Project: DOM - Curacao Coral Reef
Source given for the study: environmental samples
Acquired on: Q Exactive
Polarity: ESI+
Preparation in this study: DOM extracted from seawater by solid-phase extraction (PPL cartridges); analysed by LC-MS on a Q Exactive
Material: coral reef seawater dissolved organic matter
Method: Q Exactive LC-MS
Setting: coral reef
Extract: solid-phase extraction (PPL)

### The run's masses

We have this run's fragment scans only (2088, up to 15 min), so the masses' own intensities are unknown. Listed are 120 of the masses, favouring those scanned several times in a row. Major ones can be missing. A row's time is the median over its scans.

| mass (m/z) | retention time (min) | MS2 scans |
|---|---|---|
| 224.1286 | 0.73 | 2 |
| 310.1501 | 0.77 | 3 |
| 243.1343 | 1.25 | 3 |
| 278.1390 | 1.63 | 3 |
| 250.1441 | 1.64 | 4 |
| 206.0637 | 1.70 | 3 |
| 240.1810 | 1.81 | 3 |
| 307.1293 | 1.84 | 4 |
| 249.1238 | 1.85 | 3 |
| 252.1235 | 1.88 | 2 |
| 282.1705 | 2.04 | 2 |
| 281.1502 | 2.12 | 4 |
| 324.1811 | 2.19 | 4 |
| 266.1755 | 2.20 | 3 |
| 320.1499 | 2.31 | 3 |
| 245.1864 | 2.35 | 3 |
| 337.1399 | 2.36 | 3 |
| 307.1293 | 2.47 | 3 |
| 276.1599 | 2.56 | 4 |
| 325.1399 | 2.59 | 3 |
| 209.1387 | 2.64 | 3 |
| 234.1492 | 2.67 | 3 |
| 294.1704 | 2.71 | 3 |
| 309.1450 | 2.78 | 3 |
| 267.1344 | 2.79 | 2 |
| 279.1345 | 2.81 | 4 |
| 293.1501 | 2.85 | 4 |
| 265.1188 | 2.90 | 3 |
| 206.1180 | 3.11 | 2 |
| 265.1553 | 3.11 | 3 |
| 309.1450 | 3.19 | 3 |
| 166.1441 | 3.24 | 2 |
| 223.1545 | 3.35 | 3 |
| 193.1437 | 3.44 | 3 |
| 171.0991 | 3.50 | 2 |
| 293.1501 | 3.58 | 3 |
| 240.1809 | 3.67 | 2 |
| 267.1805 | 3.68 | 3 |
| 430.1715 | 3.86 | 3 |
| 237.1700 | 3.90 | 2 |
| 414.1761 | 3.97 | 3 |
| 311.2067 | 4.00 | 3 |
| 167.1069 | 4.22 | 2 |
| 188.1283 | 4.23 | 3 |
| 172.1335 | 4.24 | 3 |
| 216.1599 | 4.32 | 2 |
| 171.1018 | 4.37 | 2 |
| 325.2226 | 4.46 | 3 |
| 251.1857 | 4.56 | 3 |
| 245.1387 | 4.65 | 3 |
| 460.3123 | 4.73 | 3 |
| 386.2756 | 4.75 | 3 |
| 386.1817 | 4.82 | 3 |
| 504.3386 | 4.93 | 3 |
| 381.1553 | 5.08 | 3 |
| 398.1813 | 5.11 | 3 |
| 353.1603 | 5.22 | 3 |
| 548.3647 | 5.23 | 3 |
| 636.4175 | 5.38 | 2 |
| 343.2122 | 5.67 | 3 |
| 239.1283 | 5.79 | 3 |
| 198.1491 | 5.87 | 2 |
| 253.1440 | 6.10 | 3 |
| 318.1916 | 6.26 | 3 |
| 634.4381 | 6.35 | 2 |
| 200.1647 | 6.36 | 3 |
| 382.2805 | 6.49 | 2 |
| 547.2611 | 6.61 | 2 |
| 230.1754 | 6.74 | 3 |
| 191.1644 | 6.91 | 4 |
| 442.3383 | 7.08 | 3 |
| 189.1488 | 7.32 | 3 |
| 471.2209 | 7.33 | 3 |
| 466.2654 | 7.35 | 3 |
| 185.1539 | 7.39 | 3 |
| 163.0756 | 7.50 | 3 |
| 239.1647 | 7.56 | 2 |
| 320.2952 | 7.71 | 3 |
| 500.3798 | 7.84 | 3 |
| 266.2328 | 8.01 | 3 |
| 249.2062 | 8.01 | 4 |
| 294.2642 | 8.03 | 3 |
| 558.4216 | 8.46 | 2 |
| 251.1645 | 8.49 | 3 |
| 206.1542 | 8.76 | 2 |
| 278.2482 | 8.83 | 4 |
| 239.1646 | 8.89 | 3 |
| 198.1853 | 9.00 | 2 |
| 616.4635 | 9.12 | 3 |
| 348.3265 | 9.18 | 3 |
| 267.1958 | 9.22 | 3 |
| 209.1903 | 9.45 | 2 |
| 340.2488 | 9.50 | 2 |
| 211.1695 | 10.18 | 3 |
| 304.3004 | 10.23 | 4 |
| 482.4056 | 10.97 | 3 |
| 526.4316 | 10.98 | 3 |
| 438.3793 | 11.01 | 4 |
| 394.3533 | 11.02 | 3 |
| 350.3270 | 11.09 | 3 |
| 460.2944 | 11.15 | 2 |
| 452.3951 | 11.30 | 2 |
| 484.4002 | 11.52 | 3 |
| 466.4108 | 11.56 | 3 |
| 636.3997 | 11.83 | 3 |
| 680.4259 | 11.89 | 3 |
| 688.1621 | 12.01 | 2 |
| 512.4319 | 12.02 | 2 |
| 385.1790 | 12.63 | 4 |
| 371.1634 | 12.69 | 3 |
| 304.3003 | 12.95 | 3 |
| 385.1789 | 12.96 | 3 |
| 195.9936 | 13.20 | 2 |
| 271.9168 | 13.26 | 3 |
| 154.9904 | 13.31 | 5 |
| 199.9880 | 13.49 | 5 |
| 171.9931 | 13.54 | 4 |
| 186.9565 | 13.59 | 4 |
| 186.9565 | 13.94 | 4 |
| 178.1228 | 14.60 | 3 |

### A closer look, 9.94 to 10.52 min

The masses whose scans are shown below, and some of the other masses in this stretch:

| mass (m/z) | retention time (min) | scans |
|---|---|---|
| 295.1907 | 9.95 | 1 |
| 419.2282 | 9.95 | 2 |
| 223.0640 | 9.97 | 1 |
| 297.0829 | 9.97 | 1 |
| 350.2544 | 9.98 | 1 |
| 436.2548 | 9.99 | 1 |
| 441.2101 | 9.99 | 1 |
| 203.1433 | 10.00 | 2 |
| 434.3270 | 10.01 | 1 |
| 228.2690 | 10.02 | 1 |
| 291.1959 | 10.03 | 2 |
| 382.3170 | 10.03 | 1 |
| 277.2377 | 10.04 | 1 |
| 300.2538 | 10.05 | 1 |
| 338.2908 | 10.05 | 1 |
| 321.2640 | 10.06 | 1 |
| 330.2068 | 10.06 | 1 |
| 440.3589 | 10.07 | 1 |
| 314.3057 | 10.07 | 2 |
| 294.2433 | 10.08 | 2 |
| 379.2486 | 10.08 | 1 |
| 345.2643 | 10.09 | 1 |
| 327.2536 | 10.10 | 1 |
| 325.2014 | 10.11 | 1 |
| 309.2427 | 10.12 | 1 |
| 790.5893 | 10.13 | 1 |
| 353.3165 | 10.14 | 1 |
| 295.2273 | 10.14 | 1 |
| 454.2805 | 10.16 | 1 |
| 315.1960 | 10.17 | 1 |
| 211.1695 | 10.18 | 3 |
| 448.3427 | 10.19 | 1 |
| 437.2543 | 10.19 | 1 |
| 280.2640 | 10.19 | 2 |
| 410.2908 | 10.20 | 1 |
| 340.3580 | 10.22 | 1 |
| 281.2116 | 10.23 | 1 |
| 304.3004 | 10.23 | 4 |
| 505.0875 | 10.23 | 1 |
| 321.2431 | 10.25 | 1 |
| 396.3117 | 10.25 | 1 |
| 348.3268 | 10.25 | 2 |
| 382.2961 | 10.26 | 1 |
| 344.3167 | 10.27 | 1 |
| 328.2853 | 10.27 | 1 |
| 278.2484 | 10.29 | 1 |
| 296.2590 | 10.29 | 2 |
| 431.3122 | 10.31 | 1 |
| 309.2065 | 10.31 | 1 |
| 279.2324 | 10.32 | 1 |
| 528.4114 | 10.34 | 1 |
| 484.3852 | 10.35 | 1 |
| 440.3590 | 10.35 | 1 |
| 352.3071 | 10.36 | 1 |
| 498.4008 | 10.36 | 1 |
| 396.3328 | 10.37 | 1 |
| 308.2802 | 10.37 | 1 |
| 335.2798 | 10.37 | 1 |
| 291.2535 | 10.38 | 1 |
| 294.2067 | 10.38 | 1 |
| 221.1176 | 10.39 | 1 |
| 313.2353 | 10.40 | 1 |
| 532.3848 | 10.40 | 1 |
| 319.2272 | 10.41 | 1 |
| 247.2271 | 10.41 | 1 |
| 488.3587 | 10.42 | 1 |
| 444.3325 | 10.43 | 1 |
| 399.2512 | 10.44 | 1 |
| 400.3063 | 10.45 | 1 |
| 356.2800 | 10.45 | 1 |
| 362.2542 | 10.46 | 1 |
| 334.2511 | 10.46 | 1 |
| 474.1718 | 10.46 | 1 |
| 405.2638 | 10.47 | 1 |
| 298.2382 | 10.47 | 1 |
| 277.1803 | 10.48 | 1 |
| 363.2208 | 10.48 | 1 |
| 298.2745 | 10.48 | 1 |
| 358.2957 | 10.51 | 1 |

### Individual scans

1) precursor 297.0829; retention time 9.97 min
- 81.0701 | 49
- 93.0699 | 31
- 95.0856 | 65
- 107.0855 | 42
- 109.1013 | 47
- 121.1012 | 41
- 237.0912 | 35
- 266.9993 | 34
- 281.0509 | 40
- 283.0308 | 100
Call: By mass alone: 107.0855 C8H11+, 95.0856 C7H11+, 93.0699 C7H9+, 81.0701 C6H9+.

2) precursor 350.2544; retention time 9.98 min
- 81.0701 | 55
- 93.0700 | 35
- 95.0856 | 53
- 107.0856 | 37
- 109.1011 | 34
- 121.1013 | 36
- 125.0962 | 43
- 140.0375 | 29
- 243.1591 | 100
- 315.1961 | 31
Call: The ion is C17H36NO6+.
Annotated peaks:
125.0962: C8H13O+
121.1013: C9H13+
109.1011: C8H13+
107.0856: C8H11+
95.0856: C7H11+
93.0700: C7H9+
81.0701: C6H9+

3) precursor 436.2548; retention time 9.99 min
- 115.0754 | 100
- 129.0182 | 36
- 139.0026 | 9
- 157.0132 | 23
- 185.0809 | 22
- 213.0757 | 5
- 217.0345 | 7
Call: Tentatively CCCCOC(=O)COC(=O)CC(O)(CC(=O)OCCCC)C(=O)OCCCC or a related isomer (C20H34O9, [M+NH4]+). Class: Carboxylic acids and derivatives.
Annotated peaks:
217.0345: C8H9O7+
213.0757: C10H13O5+
185.0809: C9H13O4+
157.0132: C6H5O5+
129.0182: C5H5O4+
115.0754: C6H11O2+

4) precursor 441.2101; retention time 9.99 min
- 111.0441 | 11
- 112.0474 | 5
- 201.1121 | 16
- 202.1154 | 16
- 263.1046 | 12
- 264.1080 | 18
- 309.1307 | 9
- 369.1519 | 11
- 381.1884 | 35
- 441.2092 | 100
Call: Comes out with scan 3, and together they fit one molecule, C20H34O9, as [M+NH4]+ there and [M+Na]+ here. Tentatively CCCCOC(=O)COC(=O)CC(O)(CC(=O)OCCCC)C(=O)OCCCC or a related isomer (C20H34O9, [M+Na]+). Class: Carboxylic acids and derivatives. This ion alone may not settle the call.
Annotated peaks:
441.2092: C20H34NaO9+ precursor
381.1884: C18H30NaO7+ (C2H4O2 lost)
369.1519: C16H26NaO8+ (C4H8O lost)
309.1307: C14H22NaO6+ (C6H12O3 lost)
201.1121: C10H17O4+
111.0441: C6H7O2+

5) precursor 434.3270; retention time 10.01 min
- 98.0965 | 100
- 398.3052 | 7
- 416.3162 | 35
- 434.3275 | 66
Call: The ion is C26H44NO4+. Class: Steroids and steroid derivatives.
Annotated peaks:
434.3275: C26H44NO4+ precursor
416.3162: C26H42NO3+ (H2O lost)
398.3052: C26H40NO2+ (2 H2O lost)
98.0965: C6H12N+

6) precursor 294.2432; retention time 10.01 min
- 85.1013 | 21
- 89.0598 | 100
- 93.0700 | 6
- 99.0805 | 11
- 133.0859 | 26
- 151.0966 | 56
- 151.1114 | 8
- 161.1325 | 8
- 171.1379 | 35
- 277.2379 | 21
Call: The ion is C18H32NO2+.
Annotated peaks:
171.1379: C10H19O2+ (C8H13N lost)
161.1325: C12H17+ (C6H15NO2 lost)
151.1114: C10H15O+ (C8H17NO lost)
99.0805: C6H11O+ (C12H21NO lost)
93.0700: C7H9+
85.1013: C6H13+

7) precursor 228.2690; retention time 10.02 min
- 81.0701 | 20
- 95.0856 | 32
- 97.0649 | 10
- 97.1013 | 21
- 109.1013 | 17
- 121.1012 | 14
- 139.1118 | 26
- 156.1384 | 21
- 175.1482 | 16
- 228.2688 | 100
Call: Tentative composition C15H34N+.

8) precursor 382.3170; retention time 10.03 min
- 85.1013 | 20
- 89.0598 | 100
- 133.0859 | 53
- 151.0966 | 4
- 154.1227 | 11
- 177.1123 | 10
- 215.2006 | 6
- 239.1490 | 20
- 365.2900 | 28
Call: Likely formula C19H40O6 ([M+NH4]+, ion C19H44NO6+). Class: Organooxygen compounds.
Structure candidates for C19H40O6 [M+NH4]+, most likely first:
3,6,9,12,15-Pentaoxatetracosan-1-ol, CCCCCCCCCOCCOCCOCCOCCOCCO: 18%
not listed: 82%
Annotated peaks:
365.2900: C19H41O6+ (NH3 lost)
239.1490: C10H23O6+ (C9H21N lost)
177.1123: C8H17O4+
154.1227: C9H16NO+
151.0966: C6H15O4+
133.0859: C6H13O3+
89.0598: C4H9O2+
85.1013: C6H13+

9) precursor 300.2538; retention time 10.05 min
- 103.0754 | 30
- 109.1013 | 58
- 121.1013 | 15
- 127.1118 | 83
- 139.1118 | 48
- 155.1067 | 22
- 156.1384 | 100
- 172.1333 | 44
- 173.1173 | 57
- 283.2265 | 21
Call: The ion is C17H34NO3+.
Annotated peaks:
283.2265: C17H31O3+ (NH3 lost)
173.1173: C9H17O3+ (C8H17N lost)
172.1333: C9H18NO2+ (C8H16O lost)
156.1384: C9H18NO+ (C8H16O2 lost)
155.1067: C9H15O2+ (C8H19NO lost)
139.1118: C9H15O+ (C8H19NO2 lost)
127.1118: C8H15O+ (C9H19NO2 lost)
121.1013: C9H13+
109.1013: C8H13+ (C9H21NO3 lost)
103.0754: C5H11O2+ (C12H23NO lost)

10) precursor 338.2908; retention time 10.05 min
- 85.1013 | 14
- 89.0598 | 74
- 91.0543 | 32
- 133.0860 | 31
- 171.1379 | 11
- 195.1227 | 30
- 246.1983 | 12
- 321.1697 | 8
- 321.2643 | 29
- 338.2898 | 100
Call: Likely formula C17H36O5 ([M+NH4]+, ion C17H40NO5+). Class: Organooxygen compounds.
Structure candidates for C17H36O5 [M+NH4]+, most likely first:
2-[2-[2-(2-nonoxyethoxy)ethoxy]ethoxy]ethanol, CCCCCCCCCOCCOCCOCCOCCO: 41%
2-[2-[2-[2-(7-methyloctoxy)ethoxy]ethoxy]ethoxy]ethanol, CC(C)CCCCCCOCCOCCOCCOCCO: 3%
not listed: 56%
Annotated peaks:
338.2898: C17H40NO5+ precursor
321.2643: C17H37O5+ (NH3 lost)
195.1227: C8H19O5+ (C9H21N lost)
171.1379: C10H19O2+
91.0543: C7H7+
85.1013: C6H13+

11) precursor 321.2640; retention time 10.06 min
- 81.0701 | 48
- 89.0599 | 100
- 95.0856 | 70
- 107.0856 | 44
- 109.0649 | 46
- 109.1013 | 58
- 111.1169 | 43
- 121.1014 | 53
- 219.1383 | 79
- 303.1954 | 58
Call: Appears at about the same time as scan 10, and together they fit one molecule, C17H36O5, as [M+NH4]+ there and [M+H]+ here. That would make the ion C17H37O5+.
Structure candidates for C17H36O5 [M+H]+, most likely first:
2-[2-[2-(2-nonoxyethoxy)ethoxy]ethoxy]ethanol, CCCCCCCCCOCCOCCOCCOCCO: 44%
2-[2-[2-[2-(7-methyloctoxy)ethoxy]ethoxy]ethoxy]ethanol, CC(C)CCCCCCOCCOCCOCCOCCO: 4%
2-[2-[2-[2-(2-methyloctoxy)ethoxy]ethoxy]ethoxy]ethanol, CCCCCCC(C)COCCOCCOCCOCCO: 3%
2-[2-[2-[2-(3-methyloctoxy)ethoxy]ethoxy]ethoxy]ethanol, CCCCCC(C)CCOCCOCCOCCOCCO: 3%
2-[2-[2-[2-(6-methyloctoxy)ethoxy]ethoxy]ethoxy]ethanol, CCC(C)CCCCCOCCOCCOCCOCCO: 3%
not listed: 43%
Annotated peaks:
121.1014: C9H13+
111.1169: C8H15+
109.1013: C8H13+
109.0649: C7H9O+
107.0856: C8H11+
95.0856: C7H11+
81.0701: C6H9+

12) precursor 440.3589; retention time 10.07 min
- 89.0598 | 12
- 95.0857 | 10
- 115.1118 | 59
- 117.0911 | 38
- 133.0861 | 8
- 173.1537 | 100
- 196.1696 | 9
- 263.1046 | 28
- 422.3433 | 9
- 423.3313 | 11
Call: Likely formula C22H46O7 ([M+NH4]+, ion C22H50NO7+). Class: Organooxygen compounds.
Annotated peaks:
423.3313: C22H47O7+ (NH3 lost)
196.1696: C12H22NO+
173.1537: C10H21O2+
133.0861: C6H13O3+
117.0911: C6H13O2+
115.1118: C7H15O+
95.0857: C7H11+
89.0598: C4H9O2+

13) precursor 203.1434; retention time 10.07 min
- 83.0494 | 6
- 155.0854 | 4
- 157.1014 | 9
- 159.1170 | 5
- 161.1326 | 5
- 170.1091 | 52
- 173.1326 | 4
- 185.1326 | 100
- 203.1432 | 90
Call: The ion is C14H19O+.
Annotated peaks:
203.1432: C14H19O+ precursor
185.1326: C14H17+ (H2O lost)
173.1326: C13H17+ (CH2O lost)
170.1091: C13H14+•
161.1326: C12H17+ (C2H2O lost)
159.1170: C12H15+ (C2H4O lost)
157.1014: C12H13+ (C2H6O lost)
155.0854: C12H11+
83.0494: C5H7O+ (C9H12 lost)

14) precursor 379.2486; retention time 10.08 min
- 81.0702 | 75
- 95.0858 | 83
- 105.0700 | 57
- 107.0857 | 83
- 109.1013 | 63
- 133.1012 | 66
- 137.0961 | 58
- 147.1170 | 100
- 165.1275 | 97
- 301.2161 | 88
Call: Likely formula C22H34O5 ([M+H]+, ion C22H35O5+).
Annotated peaks:
301.2161: C20H29O2+ (C2H6O3 lost)
165.1275: C11H17O+
147.1170: C11H15+
137.0961: C9H13O+
133.1012: C10H13+
109.1013: C8H13+
107.0857: C8H11+
105.0700: C8H9+
95.0858: C7H11+
81.0702: C6H9+

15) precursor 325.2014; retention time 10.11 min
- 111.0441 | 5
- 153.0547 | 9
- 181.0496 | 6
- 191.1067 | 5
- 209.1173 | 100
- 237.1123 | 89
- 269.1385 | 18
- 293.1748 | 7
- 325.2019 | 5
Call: Tentative composition C18H29O5+.
Annotated peaks:
325.2019: C18H29O5+ precursor
293.1748: C17H25O4+ (CH4O lost)
269.1385: C14H21O5+ (C4H8 lost)
237.1123: C13H17O4+ (C5H12O lost)
209.1173: C12H17O3+ (C6H12O2 lost)
191.1067: C12H15O2+ (C6H14O3 lost)
181.0496: C9H9O4+ (C9H20O lost)
153.0547: C8H9O3+ (C10H20O2 lost)
111.0441: C6H7O2+

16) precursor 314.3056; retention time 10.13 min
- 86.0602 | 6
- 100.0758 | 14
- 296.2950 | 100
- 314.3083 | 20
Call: Likely formula C19H39NO2 ([M+H]+, ion C19H40NO2+).
Annotated peaks:
314.3083: C19H40NO2+ precursor
296.2950: C19H38NO+ (H2O lost)
100.0758: C5H10NO+
86.0602: C4H8NO+

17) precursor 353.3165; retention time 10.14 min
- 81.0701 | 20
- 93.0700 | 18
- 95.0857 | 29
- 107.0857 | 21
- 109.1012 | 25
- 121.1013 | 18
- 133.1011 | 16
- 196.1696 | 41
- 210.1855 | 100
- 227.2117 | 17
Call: Formula candidates: C21H41N2O2+, score 0.72. Under C21H41N2O2+: fragments: 227.2117 C13H27N2O+, 210.1855 C13H24NO+, 196.1696 C12H22NO+, 133.1011 C10H13+, 121.1013 C9H13+, 109.1012 C8H13+, 107.0857 C8H11+, 95.0857 C7H11+, 93.0700 C7H9+, 81.0701 C6H9+.

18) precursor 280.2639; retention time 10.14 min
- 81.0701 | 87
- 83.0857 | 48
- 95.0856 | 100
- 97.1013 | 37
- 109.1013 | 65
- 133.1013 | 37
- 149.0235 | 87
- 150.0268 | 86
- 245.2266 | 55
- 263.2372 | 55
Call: A weak lead: FA 18:2 amide, C18H33NO, [M+H]+.
Annotated peaks:
263.2372: C18H31O+ (NH3 lost)
245.2266: C18H29+ (H2O + NH3 lost)
133.1013: C10H13+
109.1013: C8H13+ (C10H21NO lost)
97.1013: C7H13+ (C11H21NO lost)
95.0856: C7H11+ (C11H23NO lost)
83.0857: C6H11+ (C12H23NO lost)
81.0701: C6H9+ (C12H25NO lost)

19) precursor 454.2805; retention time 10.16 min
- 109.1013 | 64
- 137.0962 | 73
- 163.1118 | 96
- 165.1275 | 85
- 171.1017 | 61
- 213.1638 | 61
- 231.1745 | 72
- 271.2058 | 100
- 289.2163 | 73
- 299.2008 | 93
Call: Likely formula C24H36O7 ([M+NH4]+, ion C24H40NO7+).
Annotated peaks:
289.2163: C19H29O2+ (C5H11NO5 lost)
271.2058: C19H27O+ (C5H13NO6 lost)
231.1745: C16H23O+
213.1638: C16H21+
171.1017: C9H15O3+
165.1275: C11H17O+
163.1118: C11H15O+
137.0962: C9H13O+
109.1013: C8H13+

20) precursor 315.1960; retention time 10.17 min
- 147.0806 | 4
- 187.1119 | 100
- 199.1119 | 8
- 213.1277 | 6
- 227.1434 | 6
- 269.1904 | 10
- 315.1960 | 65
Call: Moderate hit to 1,4a-dimethyl-9-oxo-7-propan-2-yl-3,4,10,10a-tetrahydro-2H-phenanthrene-1-carboxylic acid, CC(C)c1ccc2c(c1)C(=O)CC1C(C)(C(=O)O)CCCC21C; C20H26O3 as [M+H]+. The formula is firmer than the structure. (Prenol lipids).
Annotated peaks:
315.1960: C20H27O3+ precursor
269.1904: C19H25O+ (CH2O2 lost)
227.1434: C16H19O+ (C4H8O2 lost)
213.1277: C15H17O+ (C5H10O2 lost)
199.1119: C14H15O+ (C6H12O2 lost)
187.1119: C13H15O+ (C7H12O2 lost)
147.0806: C10H11O+ (C10H16O2 lost)

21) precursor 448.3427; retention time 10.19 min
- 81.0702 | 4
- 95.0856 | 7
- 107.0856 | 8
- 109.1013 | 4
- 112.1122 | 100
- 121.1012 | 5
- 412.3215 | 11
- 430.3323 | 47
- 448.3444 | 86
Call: The ion is C27H46NO4+. Class: Steroids and steroid derivatives.
Annotated peaks:
448.3444: C27H46NO4+ precursor
430.3323: C27H44NO3+ (H2O lost)
412.3215: C27H42NO2+ (2 H2O lost)
121.1012: C9H13+
112.1122: C7H14N+
109.1013: C8H13+
107.0856: C8H11+
95.0856: C7H11+
81.0702: C6H9+

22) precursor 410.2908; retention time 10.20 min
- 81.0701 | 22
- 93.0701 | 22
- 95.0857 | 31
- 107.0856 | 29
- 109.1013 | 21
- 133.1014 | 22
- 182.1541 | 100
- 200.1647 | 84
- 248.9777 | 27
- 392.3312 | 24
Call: Tentative composition C23H40NO5+.
Annotated peaks:
200.1647: C11H22NO2+
182.1541: C11H20NO+
133.1014: C10H13+
109.1013: C8H13+
107.0856: C8H11+
95.0857: C7H11+
93.0701: C7H9+
81.0701: C6H9+

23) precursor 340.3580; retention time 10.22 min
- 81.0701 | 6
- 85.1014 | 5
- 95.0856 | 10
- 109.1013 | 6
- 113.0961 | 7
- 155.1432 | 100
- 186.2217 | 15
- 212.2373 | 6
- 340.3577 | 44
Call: The ion is C22H46NO+.
Annotated peaks:
340.3577: C22H46NO+ precursor
212.2373: C14H30N+ (C8H16O lost)
186.2217: C12H28N+ (C10H18O lost)
155.1432: C10H19O+ (C12H27N lost)
113.0961: C7H13O+
109.1013: C8H13+
95.0856: C7H11+
85.1014: C6H13+
81.0701: C6H9+

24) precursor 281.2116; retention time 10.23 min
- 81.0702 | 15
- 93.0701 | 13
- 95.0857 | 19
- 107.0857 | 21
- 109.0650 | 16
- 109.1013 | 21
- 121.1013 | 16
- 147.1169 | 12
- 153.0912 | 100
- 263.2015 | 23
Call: The ion is C17H29O3+.
Annotated peaks:
263.2015: C17H27O2+ (H2O lost)
153.0912: C9H13O2+ (C8H16O lost)
147.1169: C11H15+ (C6H14O3 lost)
121.1013: C9H13+ (C8H16O3 lost)
109.1013: C8H13+ (C9H16O3 lost)
109.0650: C7H9O+ (C10H20O2 lost)
107.0857: C8H11+ (C9H18O3 lost)
95.0857: C7H11+ (C10H18O3 lost)
93.0701: C7H9+ (C10H20O3 lost)
81.0702: C6H9+

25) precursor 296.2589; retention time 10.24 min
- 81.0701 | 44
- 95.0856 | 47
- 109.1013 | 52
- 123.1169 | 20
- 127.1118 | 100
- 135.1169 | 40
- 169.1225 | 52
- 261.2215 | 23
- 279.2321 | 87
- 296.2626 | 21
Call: The ion is C18H34NO2+.
Annotated peaks:
279.2321: C18H31O2+ (NH3 lost)
261.2215: C18H29O+ (H2O + NH3 lost)
169.1225: C10H17O2+ (C8H17N lost)
135.1169: C10H15+ (C8H19NO2 lost)
127.1118: C8H15O+ (C10H19NO lost)
123.1169: C9H15+ (C9H19NO2 lost)
109.1013: C8H13+ (C10H21NO2 lost)
95.0856: C7H11+
81.0701: C6H9+

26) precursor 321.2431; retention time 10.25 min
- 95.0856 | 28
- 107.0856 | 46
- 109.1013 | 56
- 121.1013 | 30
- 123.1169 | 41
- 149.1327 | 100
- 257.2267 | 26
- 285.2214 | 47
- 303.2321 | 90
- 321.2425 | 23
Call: The ion is C20H33O3+. Class: Prenol lipids.
Annotated peaks:
321.2425: C20H33O3+ precursor
303.2321: C20H31O2+ (H2O lost)
285.2214: C20H29O+ (2 H2O lost)
257.2267: C19H29+ (CH2O2 + H2O lost)
149.1327: C11H17+ (C9H16O3 lost)
123.1169: C9H15+ (C11H18O3 lost)
121.1013: C9H13+
109.1013: C8H13+
107.0856: C8H11+
95.0856: C7H11+

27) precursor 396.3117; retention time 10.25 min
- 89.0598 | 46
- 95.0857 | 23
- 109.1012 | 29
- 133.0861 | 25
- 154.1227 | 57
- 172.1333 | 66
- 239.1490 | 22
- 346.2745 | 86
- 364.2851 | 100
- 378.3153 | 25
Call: The ion is C23H42NO4+.
Annotated peaks:
364.2851: C22H38NO3+ (CH4O lost)
346.2745: C22H36NO2+
172.1333: C9H18NO2+
154.1227: C9H16NO+
109.1012: C8H13+
95.0857: C7H11+

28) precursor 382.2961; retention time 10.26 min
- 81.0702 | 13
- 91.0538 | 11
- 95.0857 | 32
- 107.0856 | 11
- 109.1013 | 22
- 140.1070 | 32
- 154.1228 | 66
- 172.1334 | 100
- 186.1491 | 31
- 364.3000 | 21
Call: The ion is C22H40NO4+.
Annotated peaks:
186.1491: C10H20NO2+ (C12H20O2 lost)
172.1334: C9H18NO2+
154.1228: C9H16NO+
140.1070: C8H14NO+
109.1013: C8H13+
107.0856: C8H11+
95.0857: C7H11+
91.0538: C7H7+
81.0702: C6H9+

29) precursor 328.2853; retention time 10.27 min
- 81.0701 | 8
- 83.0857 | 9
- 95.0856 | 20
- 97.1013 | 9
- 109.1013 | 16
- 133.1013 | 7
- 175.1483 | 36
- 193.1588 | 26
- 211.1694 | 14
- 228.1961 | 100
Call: The ion is C19H38NO3+. A better scan would help confirm this.
Annotated peaks:
228.1961: C13H26NO2+ (C6H12O lost)
211.1694: C13H23O2+ (C6H15NO lost)
175.1483: C13H19+
133.1013: C10H13+
109.1013: C8H13+
97.1013: C7H13+
95.0856: C7H11+
83.0857: C6H11+
81.0701: C6H9+

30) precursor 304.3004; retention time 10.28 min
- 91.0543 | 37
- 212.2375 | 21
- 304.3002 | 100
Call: Benzododecinium, CCCCCCCCCCCC[N+](C)(C)Cc1ccccc1 or a close isomer (C21H38N, [M]+). Class: Benzene and substituted derivatives.
Annotated peaks:
304.3002: C21H38N+ precursor
212.2375: C14H30N+ (C7H8 lost)
91.0543: C7H7+

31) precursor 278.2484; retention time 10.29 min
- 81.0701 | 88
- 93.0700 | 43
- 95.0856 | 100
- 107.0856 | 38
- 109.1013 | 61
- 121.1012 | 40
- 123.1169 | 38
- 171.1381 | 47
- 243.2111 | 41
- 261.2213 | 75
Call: The ion is C18H32NO+.
Annotated peaks:
261.2213: C18H29O+ (NH3 lost)
243.2111: C18H27+ (H2O + NH3 lost)
123.1169: C9H15+ (C9H17NO lost)
121.1012: C9H13+ (C9H19NO lost)
109.1013: C8H13+ (C10H19NO lost)
107.0856: C8H11+ (C10H21NO lost)
95.0856: C7H11+ (C11H21NO lost)
93.0700: C7H9+ (C11H23NO lost)
81.0701: C6H9+ (C12H23NO lost)

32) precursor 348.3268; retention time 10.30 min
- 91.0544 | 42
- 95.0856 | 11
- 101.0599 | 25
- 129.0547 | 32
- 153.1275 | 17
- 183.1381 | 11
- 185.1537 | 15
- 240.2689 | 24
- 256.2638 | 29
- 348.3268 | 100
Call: Tentative composition C23H42NO+.
Annotated peaks:
348.3268: C23H42NO+ precursor
256.2638: C16H34NO+ (C7H8 lost)
240.2689: C16H34N+ (C7H8O lost)
153.1275: C10H17O+ (C13H25N lost)
95.0856: C7H11+
91.0544: C7H7+

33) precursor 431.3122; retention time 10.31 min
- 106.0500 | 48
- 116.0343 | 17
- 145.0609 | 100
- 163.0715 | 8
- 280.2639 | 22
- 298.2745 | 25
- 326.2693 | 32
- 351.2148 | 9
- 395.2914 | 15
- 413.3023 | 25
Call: Likely formula C22H42N2O6 ([M+H]+, ion C22H43N2O6+). Class: Carboxylic acids and derivatives.
Annotated peaks:
413.3023: C22H41N2O5+ (H2O lost)
395.2914: C22H39N2O4+ (2 H2O lost)
326.2693: C19H36NO3+ (C3H7NO3 lost)
298.2745: C18H36NO2+ (C4H7NO4 lost)
280.2639: C18H34NO+ (C4H9NO5 lost)
163.0715: C5H11N2O4+
145.0609: C5H9N2O3+
116.0343: C4H6NO3+
106.0500: C3H8NO3+

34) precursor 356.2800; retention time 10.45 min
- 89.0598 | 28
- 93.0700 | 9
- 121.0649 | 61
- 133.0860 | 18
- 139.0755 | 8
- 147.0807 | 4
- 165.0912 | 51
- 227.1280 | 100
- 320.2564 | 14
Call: The ion is C20H38NO4+. Class: Benzene and substituted derivatives.
Annotated peaks:
227.1280: C12H19O4+ (C8H19N lost)
165.0912: C10H13O2+
147.0807: C10H11O+
139.0755: C8H11O2+
121.0649: C8H9O+
93.0700: C7H9+

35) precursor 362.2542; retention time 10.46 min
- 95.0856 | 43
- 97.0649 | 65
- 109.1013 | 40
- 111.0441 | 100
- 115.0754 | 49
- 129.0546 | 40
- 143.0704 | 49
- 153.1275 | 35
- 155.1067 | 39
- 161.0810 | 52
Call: The ion is C18H36NO6+. Class: Fatty Acyls.
Annotated peaks:
161.0810: C7H13O4+
155.1067: C9H15O2+
153.1275: C10H17O+
143.0704: C7H11O3+
129.0546: C6H9O3+
115.0754: C6H11O2+
111.0441: C6H7O2+
109.1013: C8H13+
97.0649: C6H9O+
95.0856: C7H11+

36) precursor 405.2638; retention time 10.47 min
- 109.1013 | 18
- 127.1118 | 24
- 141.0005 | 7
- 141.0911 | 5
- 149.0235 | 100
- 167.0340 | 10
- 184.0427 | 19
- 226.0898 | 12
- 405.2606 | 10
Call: Likely formula C24H36O5 ([M+H]+, ion C24H37O5+). Class: Benzene and substituted derivatives.
Structure candidates for C24H36O5 [M+H]+, most likely first:
2-O-octanoyl 1-O-octyl benzene-1,2-dicarboxylate, CCCCCCCCOC(=O)c1ccccc1C(=O)OC(=O)CCCCCCC: 7%
CCCCC(CC)COC(=O)c1ccccc1C(=O)OCC(CC)CCC(C)=O (in silico): 5%
CCCCCCCCOC(=O)c1ccccc1C(=O)OCCCCCCCC=O (in silico): 3%
not listed: 85%
Annotated peaks:
405.2606: C24H37O5+ precursor
167.0340: C8H7O4+
149.0235: C8H5O3+
141.0911: C8H13O2+
127.1118: C8H15O+
109.1013: C8H13+

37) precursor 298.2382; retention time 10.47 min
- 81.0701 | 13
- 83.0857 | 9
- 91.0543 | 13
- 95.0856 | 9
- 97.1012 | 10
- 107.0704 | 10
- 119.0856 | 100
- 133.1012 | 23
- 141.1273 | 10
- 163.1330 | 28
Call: The ion is C17H32NO3+.
Annotated peaks:
163.1330: C8H19O3+ (C9H13N lost)
141.1273: C9H17O+ (C8H15NO2 lost)
133.1012: C10H13+
119.0856: C9H11+
107.0704: C4H11O3+ (C13H21N lost)
97.1012: C7H13+
95.0856: C7H11+
91.0543: C7H7+
83.0857: C6H11+
81.0701: C6H9+

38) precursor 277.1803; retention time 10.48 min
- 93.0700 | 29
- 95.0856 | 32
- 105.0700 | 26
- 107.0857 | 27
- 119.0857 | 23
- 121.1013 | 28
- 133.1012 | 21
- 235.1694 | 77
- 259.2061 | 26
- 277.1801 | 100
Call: The ion is C17H25O3+.
Annotated peaks:
277.1801: C17H25O3+ precursor
235.1694: C15H23O2+ (C2H2O lost)
133.1012: C10H13+ (C7H12O3 lost)
121.1013: C9H13+ (C8H12O3 lost)
119.0857: C9H11+ (C8H14O3 lost)
107.0857: C8H11+ (C9H14O3 lost)
105.0700: C8H9+ (C9H16O3 lost)
95.0856: C7H11+ (C10H14O3 lost)
93.0700: C7H9+ (C10H16O3 lost)

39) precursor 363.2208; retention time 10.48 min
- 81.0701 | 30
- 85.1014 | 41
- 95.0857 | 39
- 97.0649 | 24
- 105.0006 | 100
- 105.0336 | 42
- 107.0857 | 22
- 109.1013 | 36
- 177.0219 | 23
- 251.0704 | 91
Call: By mass alone: 109.1013 C8H13+, 107.0857 C8H11+, 97.0649 C6H9O+, 95.0857 C7H11+, 85.1014 C6H13+, 81.0701 C6H9+.

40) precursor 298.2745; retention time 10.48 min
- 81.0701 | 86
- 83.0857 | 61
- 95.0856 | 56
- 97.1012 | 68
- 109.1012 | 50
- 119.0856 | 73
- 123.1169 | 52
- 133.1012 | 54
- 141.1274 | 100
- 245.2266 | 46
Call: The ion is C18H36NO2+. Class: Fatty Acyls.
Annotated peaks:
245.2266: C18H29+ (2 H2O + NH3 lost)
141.1274: C9H17O+ (C9H19NO lost)
133.1012: C10H13+
123.1169: C9H15+ (C9H21NO2 lost)
119.0856: C9H11+
109.1012: C8H13+ (C10H23NO2 lost)
97.1012: C7H13+
95.0856: C7H11+
83.0857: C6H11+
81.0701: C6H9+

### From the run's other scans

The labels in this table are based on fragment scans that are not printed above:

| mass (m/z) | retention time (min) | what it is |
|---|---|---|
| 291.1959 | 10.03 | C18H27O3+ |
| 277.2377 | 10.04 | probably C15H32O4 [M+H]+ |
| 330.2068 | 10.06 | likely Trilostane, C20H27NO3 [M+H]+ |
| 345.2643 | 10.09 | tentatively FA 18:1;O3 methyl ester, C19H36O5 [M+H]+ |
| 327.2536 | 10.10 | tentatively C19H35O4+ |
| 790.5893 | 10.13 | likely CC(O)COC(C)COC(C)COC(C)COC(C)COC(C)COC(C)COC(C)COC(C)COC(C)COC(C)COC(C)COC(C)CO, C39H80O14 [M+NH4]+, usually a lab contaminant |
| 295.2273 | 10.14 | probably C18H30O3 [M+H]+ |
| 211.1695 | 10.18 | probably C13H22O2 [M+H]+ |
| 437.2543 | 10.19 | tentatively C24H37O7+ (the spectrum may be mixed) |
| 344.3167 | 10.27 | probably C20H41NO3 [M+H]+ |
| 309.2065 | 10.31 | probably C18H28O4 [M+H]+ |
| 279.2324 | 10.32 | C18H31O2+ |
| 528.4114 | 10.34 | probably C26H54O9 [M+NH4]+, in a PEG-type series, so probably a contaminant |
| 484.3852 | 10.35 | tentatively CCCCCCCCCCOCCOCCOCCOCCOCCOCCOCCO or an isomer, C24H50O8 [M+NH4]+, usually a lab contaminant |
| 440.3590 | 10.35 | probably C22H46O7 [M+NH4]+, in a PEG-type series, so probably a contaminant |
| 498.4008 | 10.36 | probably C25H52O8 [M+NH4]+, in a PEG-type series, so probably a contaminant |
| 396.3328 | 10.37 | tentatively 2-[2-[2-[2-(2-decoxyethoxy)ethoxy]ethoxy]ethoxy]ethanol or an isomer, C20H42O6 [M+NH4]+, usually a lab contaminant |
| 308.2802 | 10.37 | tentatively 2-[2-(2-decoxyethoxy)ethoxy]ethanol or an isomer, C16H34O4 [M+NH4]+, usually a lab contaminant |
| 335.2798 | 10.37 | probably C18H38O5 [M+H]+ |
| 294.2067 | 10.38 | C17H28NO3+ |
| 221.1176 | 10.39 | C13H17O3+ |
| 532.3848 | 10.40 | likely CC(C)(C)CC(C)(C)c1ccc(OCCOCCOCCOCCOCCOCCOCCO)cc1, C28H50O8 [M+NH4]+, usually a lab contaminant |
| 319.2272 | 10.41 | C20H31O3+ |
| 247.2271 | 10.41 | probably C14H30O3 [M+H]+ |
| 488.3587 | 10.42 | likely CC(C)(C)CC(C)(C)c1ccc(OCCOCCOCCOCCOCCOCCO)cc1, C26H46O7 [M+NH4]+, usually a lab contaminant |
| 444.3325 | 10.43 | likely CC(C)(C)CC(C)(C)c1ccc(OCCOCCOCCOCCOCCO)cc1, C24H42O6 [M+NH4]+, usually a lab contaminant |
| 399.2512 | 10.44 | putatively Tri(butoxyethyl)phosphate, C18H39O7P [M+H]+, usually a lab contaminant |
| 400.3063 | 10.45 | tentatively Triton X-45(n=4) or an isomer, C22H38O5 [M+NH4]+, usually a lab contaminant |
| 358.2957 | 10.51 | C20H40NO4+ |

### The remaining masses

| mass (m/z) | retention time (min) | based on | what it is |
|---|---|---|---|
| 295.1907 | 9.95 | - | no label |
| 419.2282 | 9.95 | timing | probably [M+H]+ of the molecule that gives 436.2548 (C20H34O9), usually a lab contaminant |
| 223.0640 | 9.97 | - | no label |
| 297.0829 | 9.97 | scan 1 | no label |
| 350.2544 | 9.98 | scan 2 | C17H36NO6+ |
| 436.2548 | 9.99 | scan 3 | tentatively CCCCOC(=O)COC(=O)CC(O)(CC(=O)OCCCC)C(=O)OCCCC or an isomer, C20H34O9 [M+NH4]+, usually a lab contaminant |
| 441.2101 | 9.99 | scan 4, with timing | probably [M+Na]+ of the molecule that gives 436.2548 (C20H34O9), usually a lab contaminant |
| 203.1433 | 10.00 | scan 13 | C14H19O+ |
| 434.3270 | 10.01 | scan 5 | C26H44NO4+ |
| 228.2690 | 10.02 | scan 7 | tentatively C15H34N+ |
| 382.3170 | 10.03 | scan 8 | probably C19H40O6 [M+NH4]+ |
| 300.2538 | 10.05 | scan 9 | C17H34NO3+ |
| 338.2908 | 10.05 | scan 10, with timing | probably [M+NH4]+ of the molecule that gives 321.2640 (C17H36O5) |
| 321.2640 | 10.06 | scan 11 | probably C17H36O5 [M+H]+ |
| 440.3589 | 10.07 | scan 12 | probably C22H46O7 [M+NH4]+, in a PEG-type series, so probably a contaminant |
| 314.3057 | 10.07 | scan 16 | probably C19H39NO2 [M+H]+ |
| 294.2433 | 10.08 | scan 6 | C18H32NO2+ |
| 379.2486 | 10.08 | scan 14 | probably C22H34O5 [M+H]+ |
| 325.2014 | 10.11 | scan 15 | tentatively C18H29O5+ |
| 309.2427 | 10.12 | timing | probably [M+H-2H2O]+ of the molecule that gives 345.2643 (tentatively FA 18:1;O3 methyl ester) |
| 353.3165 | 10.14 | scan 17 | no label |
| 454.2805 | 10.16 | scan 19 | probably C24H36O7 [M+NH4]+ |
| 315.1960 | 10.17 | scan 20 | tentatively 1,4a-dimethyl-9-oxo-7-propan-2-yl-3,4,10,10a-tetrahydro-2H-phenanthrene-1-carboxylic acid or an isomer, C20H26O3 [M+H]+ |
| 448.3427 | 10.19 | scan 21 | C27H46NO4+ |
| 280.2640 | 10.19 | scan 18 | tentatively FA 18:2 amide, C18H33NO [M+H]+ |
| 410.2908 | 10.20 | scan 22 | tentatively C23H40NO5+ |
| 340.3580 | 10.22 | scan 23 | C22H46NO+ |
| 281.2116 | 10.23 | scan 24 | C17H29O3+ |
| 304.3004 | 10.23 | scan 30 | Benzododecinium or an isomer, C21H38N [M]+, usually a lab contaminant |
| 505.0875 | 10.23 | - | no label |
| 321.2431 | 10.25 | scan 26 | C20H33O3+ |
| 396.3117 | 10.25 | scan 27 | C23H42NO4+ |
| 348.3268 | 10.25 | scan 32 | tentatively C23H42NO+ |
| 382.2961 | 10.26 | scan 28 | C22H40NO4+ |
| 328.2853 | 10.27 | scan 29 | probably C19H38NO3+ |
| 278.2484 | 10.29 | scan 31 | C18H32NO+ |
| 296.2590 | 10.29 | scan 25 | C18H34NO2+ |
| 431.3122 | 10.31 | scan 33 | probably C22H42N2O6 [M+H]+ |
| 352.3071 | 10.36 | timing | probably [M+NH4]+ of the molecule that gives 335.2798 (C18H38O5) |
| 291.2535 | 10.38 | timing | probably [M+H]+ of the molecule that gives 308.2802 (tentatively 2-[2-(2-decoxyethoxy)ethoxy]ethanol or an isomer), usually a lab contaminant |
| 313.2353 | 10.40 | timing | probably [M+Na]+ of the molecule that gives 308.2802 (tentatively 2-[2-(2-decoxyethoxy)ethoxy]ethanol or an isomer), usually a lab contaminant |
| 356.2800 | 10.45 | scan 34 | C20H38NO4+, in a PEG-type series, so probably a contaminant |
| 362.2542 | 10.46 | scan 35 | C18H36NO6+ |
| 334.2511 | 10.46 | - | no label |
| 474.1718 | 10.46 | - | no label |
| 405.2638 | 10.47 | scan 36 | probably C24H36O5 [M+H]+ |
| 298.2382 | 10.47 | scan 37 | C17H32NO3+ |
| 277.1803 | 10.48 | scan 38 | C17H25O3+ |
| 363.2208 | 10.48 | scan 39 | no label |
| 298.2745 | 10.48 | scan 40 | C18H36NO2+ |

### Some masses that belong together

- At 9.99 min, 3 masses probably come from one molecule, tentatively CCCCOC(=O)COC(=O)CC(O)(CC(=O)OCCCC)C(=O)OCCCC or an isomer (C20H34O9), usually a lab contaminant: 436.2548 [M+NH4]+, 419.2282 [M+H]+ and 441.2101 [M+Na]+.
- At 10.06 min, 2 masses probably come from one molecule, C17H36O5: 321.2640 [M+H]+ and 338.2908 [M+NH4]+.
- At 10.09 min, 2 masses probably come from one molecule, tentatively FA 18:1;O3 methyl ester (C19H36O5): 345.2643 [M+H]+ and 309.2427 [M+H-2H2O]+.
- At 10.37 min, 3 masses probably come from one molecule, tentatively 2-[2-(2-decoxyethoxy)ethoxy]ethanol or an isomer (C16H34O4), usually a lab contaminant: 308.2802 [M+NH4]+, 291.2535 [M+H]+ and 313.2353 [M+Na]+.
- At 10.37 min, 2 masses probably come from one molecule, C18H38O5: 335.2798 [M+H]+ and 352.3071 [M+NH4]+.